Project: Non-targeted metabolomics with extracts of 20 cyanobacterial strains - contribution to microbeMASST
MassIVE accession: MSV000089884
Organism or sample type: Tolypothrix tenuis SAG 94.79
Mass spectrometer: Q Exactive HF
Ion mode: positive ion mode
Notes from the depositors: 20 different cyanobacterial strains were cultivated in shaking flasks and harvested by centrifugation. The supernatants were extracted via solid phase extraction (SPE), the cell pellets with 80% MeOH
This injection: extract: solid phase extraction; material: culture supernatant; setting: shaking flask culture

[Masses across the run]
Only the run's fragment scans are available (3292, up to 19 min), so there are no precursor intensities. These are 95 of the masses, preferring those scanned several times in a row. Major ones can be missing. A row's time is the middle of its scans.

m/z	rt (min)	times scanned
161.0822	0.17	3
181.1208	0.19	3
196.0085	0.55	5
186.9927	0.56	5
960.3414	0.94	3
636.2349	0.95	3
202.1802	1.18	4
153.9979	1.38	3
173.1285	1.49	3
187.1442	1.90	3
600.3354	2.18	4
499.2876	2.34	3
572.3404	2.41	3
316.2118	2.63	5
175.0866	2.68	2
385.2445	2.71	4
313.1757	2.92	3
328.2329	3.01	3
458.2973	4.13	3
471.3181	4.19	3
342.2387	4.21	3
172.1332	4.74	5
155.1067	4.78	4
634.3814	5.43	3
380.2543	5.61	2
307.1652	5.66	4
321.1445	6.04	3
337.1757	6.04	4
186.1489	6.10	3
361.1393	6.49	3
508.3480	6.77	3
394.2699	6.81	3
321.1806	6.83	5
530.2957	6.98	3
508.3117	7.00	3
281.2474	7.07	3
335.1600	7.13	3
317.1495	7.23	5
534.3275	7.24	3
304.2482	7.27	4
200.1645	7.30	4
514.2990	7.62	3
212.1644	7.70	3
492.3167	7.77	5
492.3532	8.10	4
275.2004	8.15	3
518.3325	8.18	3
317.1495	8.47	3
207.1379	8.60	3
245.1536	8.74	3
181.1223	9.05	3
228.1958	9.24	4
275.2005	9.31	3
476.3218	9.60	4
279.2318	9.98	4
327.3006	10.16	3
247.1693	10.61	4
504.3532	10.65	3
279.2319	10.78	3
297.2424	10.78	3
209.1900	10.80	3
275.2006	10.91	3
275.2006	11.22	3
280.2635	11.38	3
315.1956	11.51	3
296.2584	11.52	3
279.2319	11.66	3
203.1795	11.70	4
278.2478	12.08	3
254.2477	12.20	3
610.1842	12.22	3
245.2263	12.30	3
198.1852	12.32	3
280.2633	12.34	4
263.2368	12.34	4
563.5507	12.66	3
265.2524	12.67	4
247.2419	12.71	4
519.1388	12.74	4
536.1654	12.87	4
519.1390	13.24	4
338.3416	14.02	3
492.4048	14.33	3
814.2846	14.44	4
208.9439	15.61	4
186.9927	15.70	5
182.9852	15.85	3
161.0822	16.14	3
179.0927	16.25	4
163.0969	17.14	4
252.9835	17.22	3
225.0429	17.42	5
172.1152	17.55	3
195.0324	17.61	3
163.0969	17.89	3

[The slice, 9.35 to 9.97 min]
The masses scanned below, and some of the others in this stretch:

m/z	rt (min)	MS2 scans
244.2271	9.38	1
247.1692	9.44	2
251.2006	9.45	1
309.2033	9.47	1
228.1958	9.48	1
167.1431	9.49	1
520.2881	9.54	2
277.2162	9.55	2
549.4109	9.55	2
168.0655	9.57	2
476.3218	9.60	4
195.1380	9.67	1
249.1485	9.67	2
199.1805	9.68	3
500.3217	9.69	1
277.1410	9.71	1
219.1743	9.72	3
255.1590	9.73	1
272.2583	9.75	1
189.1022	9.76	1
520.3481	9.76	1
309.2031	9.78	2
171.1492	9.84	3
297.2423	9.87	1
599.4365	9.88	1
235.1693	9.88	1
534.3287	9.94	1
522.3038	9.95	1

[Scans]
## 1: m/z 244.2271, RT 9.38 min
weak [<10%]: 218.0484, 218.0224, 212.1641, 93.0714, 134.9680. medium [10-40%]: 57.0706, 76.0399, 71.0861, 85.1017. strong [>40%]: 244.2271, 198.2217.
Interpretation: Level 2: C14H29NO2 | [M+H]+ | CCCCCCCCCCCCNCC(=O)O Branching and double-bond position are not determined by this spectrum.
Peak formulas, by exact mass:
244.2271: C14H30NO2+ precursor
198.2217: C13H28N+ (CH2O2 lost)
85.1017: C6H13+ (C8H17NO2 lost)
76.0399: C2H6NO2+ (C12H24 lost)
71.0861: C5H11+ (C9H19NO2 lost)
57.0706: C4H9+ (C10H21NO2 lost)

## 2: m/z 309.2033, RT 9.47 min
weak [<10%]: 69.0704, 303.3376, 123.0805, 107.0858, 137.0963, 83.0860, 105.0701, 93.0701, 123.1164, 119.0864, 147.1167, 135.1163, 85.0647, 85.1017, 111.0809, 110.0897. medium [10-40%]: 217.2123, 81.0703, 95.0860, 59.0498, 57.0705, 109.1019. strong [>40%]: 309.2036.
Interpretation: Fragments with one fitting formula: 111.0809 C7H11O+, 109.1019 C8H13+, 107.0858 C8H11+, 105.0701 C8H9+, 95.0860 C7H11+, 93.0701 C7H9+, 85.1017 C6H13+, 85.0647 C5H9O+, 83.0860 C6H11+, 81.0703 C6H9+, 69.0704 C5H9+, 59.0498 C3H7O+.

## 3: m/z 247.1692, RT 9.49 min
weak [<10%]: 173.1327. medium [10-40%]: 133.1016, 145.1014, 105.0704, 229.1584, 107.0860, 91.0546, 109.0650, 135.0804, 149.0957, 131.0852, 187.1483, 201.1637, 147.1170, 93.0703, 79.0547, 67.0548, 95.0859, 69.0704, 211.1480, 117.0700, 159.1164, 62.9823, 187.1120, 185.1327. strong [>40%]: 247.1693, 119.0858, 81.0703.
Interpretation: Composition C16H23O2+; not identified further. Estimated probability 1.00.
Peak formulas, by exact mass:
247.1693: C16H23O2+ precursor
229.1584: C16H21O+ (H2O lost)
211.1480: C16H19+ (2 H2O lost)
201.1637: C15H21+ (CH2O2 lost)
187.1483: C14H19+ (C2H4O2 lost)
187.1120: C13H15O+ (C3H8O lost)
185.1327: C14H17+ (C2H6O2 lost)
173.1327: C13H17+ (C3H6O2 lost)
159.1164: C12H15+ (C4H8O2 lost)
149.0957: C10H13O+ (C6H10O lost)
147.1170: C11H15+ (C5H8O2 lost)
145.1014: C11H13+ (C5H10O2 lost)
135.0804: C9H11O+ (C7H12O lost)
133.1016: C10H13+ (C6H10O2 lost)
131.0852: C10H11+ (C6H12O2 lost)
119.0858: C9H11+ (C7H12O2 lost)
117.0700: C9H9+ (C7H14O2 lost)
109.0650: C7H9O+ (C9H14O lost)
107.0860: C8H11+ (C8H12O2 lost)
105.0704: C8H9+ (C8H14O2 lost)
95.0859: C7H11+ (C9H12O2 lost)
93.0703: C7H9+ (C9H14O2 lost)
91.0546: C7H7+ (C9H16O2 lost)
81.0703: C6H9+ (C10H14O2 lost)
79.0547: C6H7+ (C10H16O2 lost)
69.0704: C5H9+ (C11H14O2 lost)
67.0548: C5H7+ (C11H16O2 lost)

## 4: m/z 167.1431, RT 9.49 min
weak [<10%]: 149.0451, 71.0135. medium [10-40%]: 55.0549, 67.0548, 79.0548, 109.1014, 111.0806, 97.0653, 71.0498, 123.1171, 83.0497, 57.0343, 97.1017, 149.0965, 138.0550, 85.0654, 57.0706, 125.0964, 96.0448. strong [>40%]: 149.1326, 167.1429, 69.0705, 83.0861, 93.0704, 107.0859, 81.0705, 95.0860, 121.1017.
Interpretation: Composition C11H19O+; not identified further. Estimated probability 1.00.
Peak formulas, by exact mass:
167.1429: C11H19O+ precursor
149.1326: C11H17+ (H2O lost)
125.0964: C8H13O+ (C3H6 lost)
123.1171: C9H15+ (C2H4O lost)
121.1017: C9H13+ (C2H6O lost)
111.0806: C7H11O+ (C4H8 lost)
109.1014: C8H13+ (C3H6O lost)
107.0859: C8H11+ (C3H8O lost)
97.1017: C7H13+ (C4H6O lost)
97.0653: C6H9O+ (C5H10 lost)
95.0860: C7H11+ (C4H8O lost)
93.0704: C7H9+ (C4H10O lost)
85.0654: C5H9O+ (C6H10 lost)
83.0861: C6H11+ (C5H8O lost)
83.0497: C5H7O+ (C6H12 lost)
81.0705: C6H9+ (C5H10O lost)
79.0548: C6H7+ (C5H12O lost)
71.0498: C4H7O+ (C7H12 lost)
69.0705: C5H9+ (C6H10O lost)
67.0548: C5H7+ (C6H12O lost)
57.0706: C4H9+ (C7H10O lost)
57.0343: C3H5O+ (C8H14 lost)
55.0549: C4H7+ (C7H12O lost)

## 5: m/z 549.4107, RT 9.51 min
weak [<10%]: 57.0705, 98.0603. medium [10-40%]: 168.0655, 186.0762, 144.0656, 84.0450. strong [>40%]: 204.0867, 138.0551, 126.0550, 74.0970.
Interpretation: Fragments with one fitting formula: 168.0655 C8H10NO3+, 144.0656 C6H10NO3+, 138.0551 C7H8NO2+, 126.0550 C6H8NO2+, 98.0603 C5H8NO+, 84.0450 C4H6NO+, 74.0970 C4H12N+.

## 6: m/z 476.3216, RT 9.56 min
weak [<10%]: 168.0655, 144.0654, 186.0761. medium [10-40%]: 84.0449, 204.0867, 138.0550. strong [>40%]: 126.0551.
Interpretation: Precursor ion composition C24H46NO8+; no structure assigned.
Peak formulas, by exact mass:
204.0867: C8H14NO5+
186.0761: C8H12NO4+
168.0655: C8H10NO3+

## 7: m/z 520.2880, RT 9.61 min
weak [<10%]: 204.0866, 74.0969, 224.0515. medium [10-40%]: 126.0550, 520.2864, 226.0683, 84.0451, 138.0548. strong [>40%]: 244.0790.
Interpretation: Ion C26H43NNaO8+, likely [M+Na]+ of C26H43NO8; structure open. Estimated probability 0.94. Class: Organooxygen compounds.
Peak formulas, by exact mass:
520.2864: C26H43NNaO8+ precursor
244.0790: C8H15NNaO6+
226.0683: C8H13NNaO5+
204.0866: C8H14NO5+
138.0548: C7H8NO2+
126.0550: C6H8NO2+
84.0451: C4H6NO+
74.0969: C4H12N+

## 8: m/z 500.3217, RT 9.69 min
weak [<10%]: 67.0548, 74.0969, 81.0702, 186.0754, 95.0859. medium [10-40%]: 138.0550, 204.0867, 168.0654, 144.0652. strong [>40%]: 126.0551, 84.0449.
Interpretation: Composition C26H46NO8+; not identified further. Estimated probability 0.94. Class: Organooxygen compounds.
Peak formulas, by exact mass:
204.0867: C8H14NO5+
168.0654: C8H10NO3+
144.0652: C6H10NO3+
138.0550: C7H8NO2+
126.0551: C6H8NO2+
95.0859: C7H11+
84.0449: C4H6NO+
81.0702: C6H9+
74.0969: C4H12N+
67.0548: C5H7+

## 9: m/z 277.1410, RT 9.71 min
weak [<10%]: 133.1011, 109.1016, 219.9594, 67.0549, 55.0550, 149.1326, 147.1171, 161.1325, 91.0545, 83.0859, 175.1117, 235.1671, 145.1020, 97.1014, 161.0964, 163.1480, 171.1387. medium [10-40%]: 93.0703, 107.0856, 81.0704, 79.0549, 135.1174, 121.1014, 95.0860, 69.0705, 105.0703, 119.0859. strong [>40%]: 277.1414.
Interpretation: Ion C14H22NaO4+, likely [M+Na]+ of C14H22O4; structure open. Estimated probability 0.88.
Peak formulas, by exact mass:
277.1414: C14H22NaO4+ precursor
175.1117: C12H15O+
171.1387: C10H19O2+ (C4H3NaO2 lost)
163.1480: C12H19+ (C2H3NaO4 lost)
161.1325: C12H17+ (C2H5NaO4 lost)
161.0964: C11H13O+
149.1326: C11H17+ (C3H5NaO4 lost)
147.1171: C11H15+ (C3H7NaO4 lost)
145.1020: C11H13+
135.1174: C10H15+ (C4H7NaO4 lost)
133.1011: C10H13+ (C4H9NaO4 lost)
121.1014: C9H13+ (C5H9NaO4 lost)
119.0859: C9H11+ (C5H11NaO4 lost)
109.1016: C8H13+ (C6H9NaO4 lost)
107.0856: C8H11+ (C6H11NaO4 lost)
105.0703: C8H9+ (C6H13NaO4 lost)
97.1014: C7H13+ (C7H9NaO4 lost)
95.0860: C7H11+ (C7H11NaO4 lost)
93.0703: C7H9+ (C7H13NaO4 lost)
91.0545: C7H7+ (C7H15NaO4 lost)
83.0859: C6H11+ (C8H11NaO4 lost)
81.0704: C6H9+ (C8H13NaO4 lost)
79.0549: C6H7+ (C8H15NaO4 lost)
69.0705: C5H9+
67.0549: C5H7+
55.0550: C4H7+

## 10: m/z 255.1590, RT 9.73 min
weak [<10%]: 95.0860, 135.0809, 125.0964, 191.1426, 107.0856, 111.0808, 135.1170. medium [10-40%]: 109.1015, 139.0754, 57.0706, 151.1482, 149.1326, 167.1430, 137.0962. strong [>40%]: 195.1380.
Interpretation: Elutes with scan 9, and the two masses fit one molecule, C14H22O4, as [M+Na]+ there and [M+H]+ here. So this ion is probably C14H23O4+.
Peak formulas, by exact mass:
195.1380: C12H19O2+ (C2H4O2 lost)
191.1426: C13H19O+ (CH2O2 + H2O lost)
167.1430: C11H19O+ (C3H4O3 lost)
151.1482: C11H19+ (C3H4O4 lost)
149.1326: C11H17+ (C3H6O4 lost)
139.0754: C8H11O2+ (C6H12O2 lost)
137.0962: C9H13O+ (C5H10O3 lost)
135.1170: C10H15+ (C4H8O4 lost)
135.0809: C9H11O+ (C5H12O3 lost)
125.0964: C8H13O+ (C6H10O3 lost)
111.0808: C7H11O+ (C7H12O3 lost)
109.1015: C8H13+ (C6H10O4 lost)
107.0856: C8H11+ (C6H12O4 lost)
95.0860: C7H11+ (C7H12O4 lost)
57.0706: C4H9+ (C10H14O4 lost)

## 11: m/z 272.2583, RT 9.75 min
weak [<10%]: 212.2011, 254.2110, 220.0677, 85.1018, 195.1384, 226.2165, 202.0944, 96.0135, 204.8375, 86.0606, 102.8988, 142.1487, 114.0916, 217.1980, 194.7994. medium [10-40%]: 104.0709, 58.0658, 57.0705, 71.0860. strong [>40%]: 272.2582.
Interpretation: [M+H]+ of C16H33NO2; probably 2-(Dodecyldimethylammonio)acetate, CCCCCCCCCCCC[N+](C)(C)CC(=O)[O-] or a near isomer. Estimated probability 0.80. Class: Carboxylic acids and derivatives.
Peak formulas, by exact mass:
272.2582: C16H34NO2+ precursor
226.2165: C14H28NO+ (C2H6O lost)
212.2011: C13H26NO+ (C3H8O lost)
114.0916: C6H12NO+ (C10H22O lost)
104.0709: C4H10NO2+ (C12H24 lost)
86.0606: C4H8NO+ (C12H26O lost)
85.1018: C6H13+ (C10H21NO2 lost)
71.0860: C5H11+
58.0658: C3H8N+
57.0705: C4H9+

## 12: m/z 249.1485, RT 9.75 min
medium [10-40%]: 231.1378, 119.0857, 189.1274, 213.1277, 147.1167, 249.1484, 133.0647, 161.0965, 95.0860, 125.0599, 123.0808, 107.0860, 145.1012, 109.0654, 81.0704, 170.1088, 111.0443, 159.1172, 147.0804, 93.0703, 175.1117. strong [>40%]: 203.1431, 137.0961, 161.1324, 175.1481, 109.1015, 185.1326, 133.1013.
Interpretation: Ion C15H21O3+, likely [M+H]+ of C15H20O3; structure open. Estimated probability 0.95. Class: Prenol lipids.
Peak formulas, by exact mass:
249.1484: C15H21O3+ precursor
231.1378: C15H19O2+ (H2O lost)
213.1277: C15H17O+ (2 H2O lost)
203.1431: C14H19O+ (CH2O2 lost)
189.1274: C13H17O+ (C2H4O2 lost)
185.1326: C14H17+ (CH2O2 + H2O lost)
175.1481: C13H19+ (C2H2O3 lost)
175.1117: C12H15O+ (C3H6O2 lost)
170.1088: C13H14+•
161.1324: C12H17+ (C3H4O3 lost)
161.0965: C11H13O+ (C4H8O2 lost)
159.1172: C12H15+ (C3H6O3 lost)
147.1167: C11H15+ (C4H6O3 lost)
147.0804: C10H11O+ (C5H10O2 lost)
145.1012: C11H13+ (C4H8O3 lost)
137.0961: C9H13O+ (C6H8O2 lost)
133.1013: C10H13+ (C5H8O3 lost)
133.0647: C9H9O+ (C6H12O2 lost)
125.0599: C7H9O2+ (C8H12O lost)
123.0808: C8H11O+ (C7H10O2 lost)
119.0857: C9H11+ (C6H10O3 lost)
111.0443: C6H7O2+ (C9H14O lost)
109.1015: C8H13+ (C7H8O3 lost)
109.0654: C7H9O+ (C8H12O2 lost)
107.0860: C8H11+ (C7H10O3 lost)
95.0860: C7H11+ (C8H10O3 lost)
93.0703: C7H9+ (C8H12O3 lost)
81.0704: C6H9+ (C9H12O3 lost)

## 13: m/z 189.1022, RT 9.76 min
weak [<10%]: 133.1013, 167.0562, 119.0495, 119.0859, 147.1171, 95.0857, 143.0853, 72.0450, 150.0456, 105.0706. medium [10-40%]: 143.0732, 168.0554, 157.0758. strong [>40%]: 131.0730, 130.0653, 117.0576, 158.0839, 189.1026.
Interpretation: [M+H]+ of C11H12N2O; best candidate, uncertain: 2-(1H-indol-3-yl)-N-methoxyethanimine, CON=CCc1c[nH]c2ccccc12. Estimated probability 0.56. Class: Indoles and derivatives.
Structure candidates for C11H12N2O [M+H]+, most likely first:
2-(1H-indol-3-yl)-N-methoxyethanimine, CON=CCc1c[nH]c2ccccc12 56%
none of these 44%
Peak formulas, by exact mass:
189.1026: C11H13N2O+ precursor
158.0839: C10H10N2+•
157.0758: C10H9N2+ (CH4O lost)
143.0732: C10H9N+•
133.1013: C10H13+ (CN2O lost)
131.0730: C9H9N+•
130.0653: C9H8N+ (C2H5NO lost)
119.0859: C9H11+ (C2H2N2O lost)
119.0495: C8H7O+ (C3H6N2 lost)
117.0576: C8H7N+•
105.0706: C8H9+ (C3H4N2O lost)
95.0857: C7H11+ (C4H2N2O lost)
72.0450: C3H6NO+ (C8H7N lost)

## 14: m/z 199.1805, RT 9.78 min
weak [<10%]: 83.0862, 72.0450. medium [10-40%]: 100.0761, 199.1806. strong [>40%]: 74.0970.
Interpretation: Ion C11H23N2O+, likely [M+H]+ of C11H22N2O; structure open. Estimated probability 0.96. Class: Organic carbonic acids and derivatives.
Structure candidates for C11H22N2O [M+H]+, most likely first:
3-cyclohexyl-1,1-diethylurea, CCN(CC)C(=O)NC1CCCCC1 20%
none of these 80%
Peak formulas, by exact mass:
199.1806: C11H23N2O+ precursor
100.0761: C5H10NO+ (C6H13N lost)
83.0862: C6H11+ (C5H12N2O lost)
74.0970: C4H12N+ (C7H11NO lost)
72.0450: C3H6NO+ (C8H17N lost)

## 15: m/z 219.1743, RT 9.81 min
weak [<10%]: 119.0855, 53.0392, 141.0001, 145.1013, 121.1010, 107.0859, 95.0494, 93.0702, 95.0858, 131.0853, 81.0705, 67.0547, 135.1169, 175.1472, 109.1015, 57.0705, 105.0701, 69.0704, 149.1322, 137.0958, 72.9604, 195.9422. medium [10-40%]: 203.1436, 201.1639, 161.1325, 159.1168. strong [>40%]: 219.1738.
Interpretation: Composition C15H23O+; not identified further. Estimated probability 1.00.
Peak formulas, by exact mass:
219.1738: C15H23O+ precursor
203.1436: C14H19O+ (CH4 lost)
201.1639: C15H21+ (H2O lost)
161.1325: C12H17+ (C3H6O lost)
159.1168: C12H15+ (C3H8O lost)
149.1322: C11H17+ (C4H6O lost)
145.1013: C11H13+ (C4H10O lost)
137.0958: C9H13O+ (C6H10 lost)
135.1169: C10H15+ (C5H8O lost)
131.0853: C10H11+ (C5H12O lost)
121.1010: C9H13+ (C6H10O lost)
119.0855: C9H11+ (C6H12O lost)
109.1015: C8H13+ (C7H10O lost)
107.0859: C8H11+ (C7H12O lost)
105.0701: C8H9+ (C7H14O lost)
95.0858: C7H11+ (C8H12O lost)
95.0494: C6H7O+ (C9H16 lost)
93.0702: C7H9+ (C8H14O lost)
81.0705: C6H9+ (C9H14O lost)
69.0704: C5H9+ (C10H14O lost)
67.0547: C5H7+ (C10H16O lost)
57.0705: C4H9+ (C11H14O lost)
53.0392: C4H5+ (C11H18O lost)

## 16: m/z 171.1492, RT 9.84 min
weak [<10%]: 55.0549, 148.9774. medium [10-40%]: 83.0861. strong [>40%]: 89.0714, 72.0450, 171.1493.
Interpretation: Ion C9H19N2O+, likely [M+H]+ of C9H18N2O; structure open. Estimated probability 0.90.
Structure candidates for C9H18N2O [M+H]+, most likely first:
3-Cyclohexyl-1,1-dimethylurea, CN(C)C(=O)NC1CCCCC1 28%
none of these 72%
Peak formulas, by exact mass:
171.1493: C9H19N2O+ precursor
89.0714: C3H9N2O+ (C6H10 lost)
83.0861: C6H11+ (C3H8N2O lost)
72.0450: C3H6NO+ (C6H13N lost)
55.0549: C4H7+ (C5H12N2O lost)

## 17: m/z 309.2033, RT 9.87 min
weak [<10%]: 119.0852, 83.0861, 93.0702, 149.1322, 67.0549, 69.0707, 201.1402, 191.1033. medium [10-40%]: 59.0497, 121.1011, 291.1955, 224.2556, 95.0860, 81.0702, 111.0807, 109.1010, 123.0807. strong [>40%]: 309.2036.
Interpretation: Fragments with one fitting formula: 111.0807 C7H11O+, 109.1010 C8H13+, 95.0860 C7H11+, 93.0702 C7H9+, 83.0861 C6H11+, 81.0702 C6H9+, 59.0497 C3H7O+.

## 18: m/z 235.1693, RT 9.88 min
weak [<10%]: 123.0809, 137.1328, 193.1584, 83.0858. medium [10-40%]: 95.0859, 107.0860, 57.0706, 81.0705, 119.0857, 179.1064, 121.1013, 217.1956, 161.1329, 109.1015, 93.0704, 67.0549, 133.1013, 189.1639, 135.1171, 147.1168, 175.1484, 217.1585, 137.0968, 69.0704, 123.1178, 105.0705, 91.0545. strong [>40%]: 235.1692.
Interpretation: Ion C15H23O2+, likely [M+H]+ of C15H22O2; structure open. Estimated probability 0.95.
Structure candidates for C15H22O2 [M+H]+, most likely first:
3,5-Ditert-butyl-4-hydroxybenzaldehyde, CC(C)(C)c1cc(C=O)cc(C(C)(C)C)c1O 11%
3,5-Di-tert-butylsalicylaldehyde, CC(C)(C)c1cc(C=O)c(O)c(C(C)(C)C)c1 11%
3,5-Di-tert-butylbenzoic acid, CC(C)(C)c1cc(C(=O)O)cc(C(C)(C)C)c1 4%
none of these 74%
Peak formulas, by exact mass:
235.1692: C15H23O2+ precursor
217.1585: C15H21O+ (H2O lost)
193.1584: C13H21O+ (C2H2O lost)
189.1639: C14H21+ (CH2O2 lost)
179.1064: C11H15O2+ (C4H8 lost)
175.1484: C13H19+ (C2H4O2 lost)
161.1329: C12H17+ (C3H6O2 lost)
147.1168: C11H15+ (C4H8O2 lost)
137.1328: C10H17+ (C5H6O2 lost)
137.0968: C9H13O+ (C6H10O lost)
135.1171: C10H15+ (C5H8O2 lost)
133.1013: C10H13+ (C5H10O2 lost)
123.1178: C9H15+ (C6H8O2 lost)
123.0809: C8H11O+ (C7H12O lost)
121.1013: C9H13+ (C6H10O2 lost)
119.0857: C9H11+ (C6H12O2 lost)
109.1015: C8H13+ (C7H10O2 lost)
107.0860: C8H11+ (C7H12O2 lost)
105.0705: C8H9+ (C7H14O2 lost)
95.0859: C7H11+ (C8H12O2 lost)
93.0704: C7H9+ (C8H14O2 lost)
91.0545: C7H7+ (C8H16O2 lost)
83.0858: C6H11+ (C9H12O2 lost)
81.0705: C6H9+ (C9H14O2 lost)
69.0704: C5H9+ (C10H14O2 lost)
67.0549: C5H7+ (C10H16O2 lost)
57.0706: C4H9+ (C11H14O2 lost)

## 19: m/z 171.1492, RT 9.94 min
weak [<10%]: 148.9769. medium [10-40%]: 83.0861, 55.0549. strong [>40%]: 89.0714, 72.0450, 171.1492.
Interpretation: Ion C9H19N2O+, likely [M+H]+ of C9H18N2O; structure open. Estimated probability 0.90.
Structure candidates for C9H18N2O [M+H]+, most likely first:
3-Cyclohexyl-1,1-dimethylurea, CN(C)C(=O)NC1CCCCC1 28%
none of these 72%
Peak formulas, by exact mass:
171.1492: C9H19N2O+ precursor
89.0714: C3H9N2O+ (C6H10 lost)
83.0861: C6H11+ (C3H8N2O lost)
72.0450: C3H6NO+ (C6H13N lost)
55.0549: C4H7+ (C5H12N2O lost)

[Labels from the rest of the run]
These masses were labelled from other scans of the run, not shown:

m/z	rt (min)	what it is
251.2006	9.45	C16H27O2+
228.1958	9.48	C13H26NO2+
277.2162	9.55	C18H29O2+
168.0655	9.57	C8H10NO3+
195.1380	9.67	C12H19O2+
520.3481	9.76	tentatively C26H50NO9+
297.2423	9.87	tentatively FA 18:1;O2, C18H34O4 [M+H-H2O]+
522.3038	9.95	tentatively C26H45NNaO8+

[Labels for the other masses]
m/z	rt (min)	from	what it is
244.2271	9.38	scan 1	putatively CCCCCCCCCCCCNCC(=O)O or an isomer, C14H29NO2 [M+H]+, usually a lab contaminant
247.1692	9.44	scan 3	C16H23O2+
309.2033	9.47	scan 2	not assigned
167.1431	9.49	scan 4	C11H19O+
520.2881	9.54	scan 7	probably C26H43NO8 [M+Na]+
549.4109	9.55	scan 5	not assigned
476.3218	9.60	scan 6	C24H46NO8+
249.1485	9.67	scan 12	probably C15H20O3 [M+H]+
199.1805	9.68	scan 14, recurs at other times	probably C11H22N2O [M+H]+ (perhaps background, or a peak's tail)
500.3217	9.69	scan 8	C26H46NO8+
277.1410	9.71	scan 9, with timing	probably [M+Na]+ of the molecule that gives 255.1590 (C14H22O4)
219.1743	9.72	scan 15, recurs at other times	C15H23O+ (perhaps background, or a peak's tail)
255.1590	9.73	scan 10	probably C14H22O4 [M+H]+
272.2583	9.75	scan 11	likely 2-(Dodecyldimethylammonio)acetate or an isomer, C16H33NO2 [M+H]+, usually a lab contaminant
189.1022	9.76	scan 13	tentatively 2-(1H-indol-3-yl)-N-methoxyethanimine, C11H12N2O [M+H]+
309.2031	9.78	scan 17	not assigned
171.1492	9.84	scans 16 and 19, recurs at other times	probably C9H18N2O [M+H]+ (perhaps background, or a peak's tail)
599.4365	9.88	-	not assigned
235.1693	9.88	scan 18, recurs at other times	probably C15H22O2 [M+H]+ (perhaps background, or a peak's tail)
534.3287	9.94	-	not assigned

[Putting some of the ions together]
- At 9.73 min, 2 masses probably come from one molecule, C14H22O4: 255.1590 [M+H]+ and 277.1410 [M+Na]+.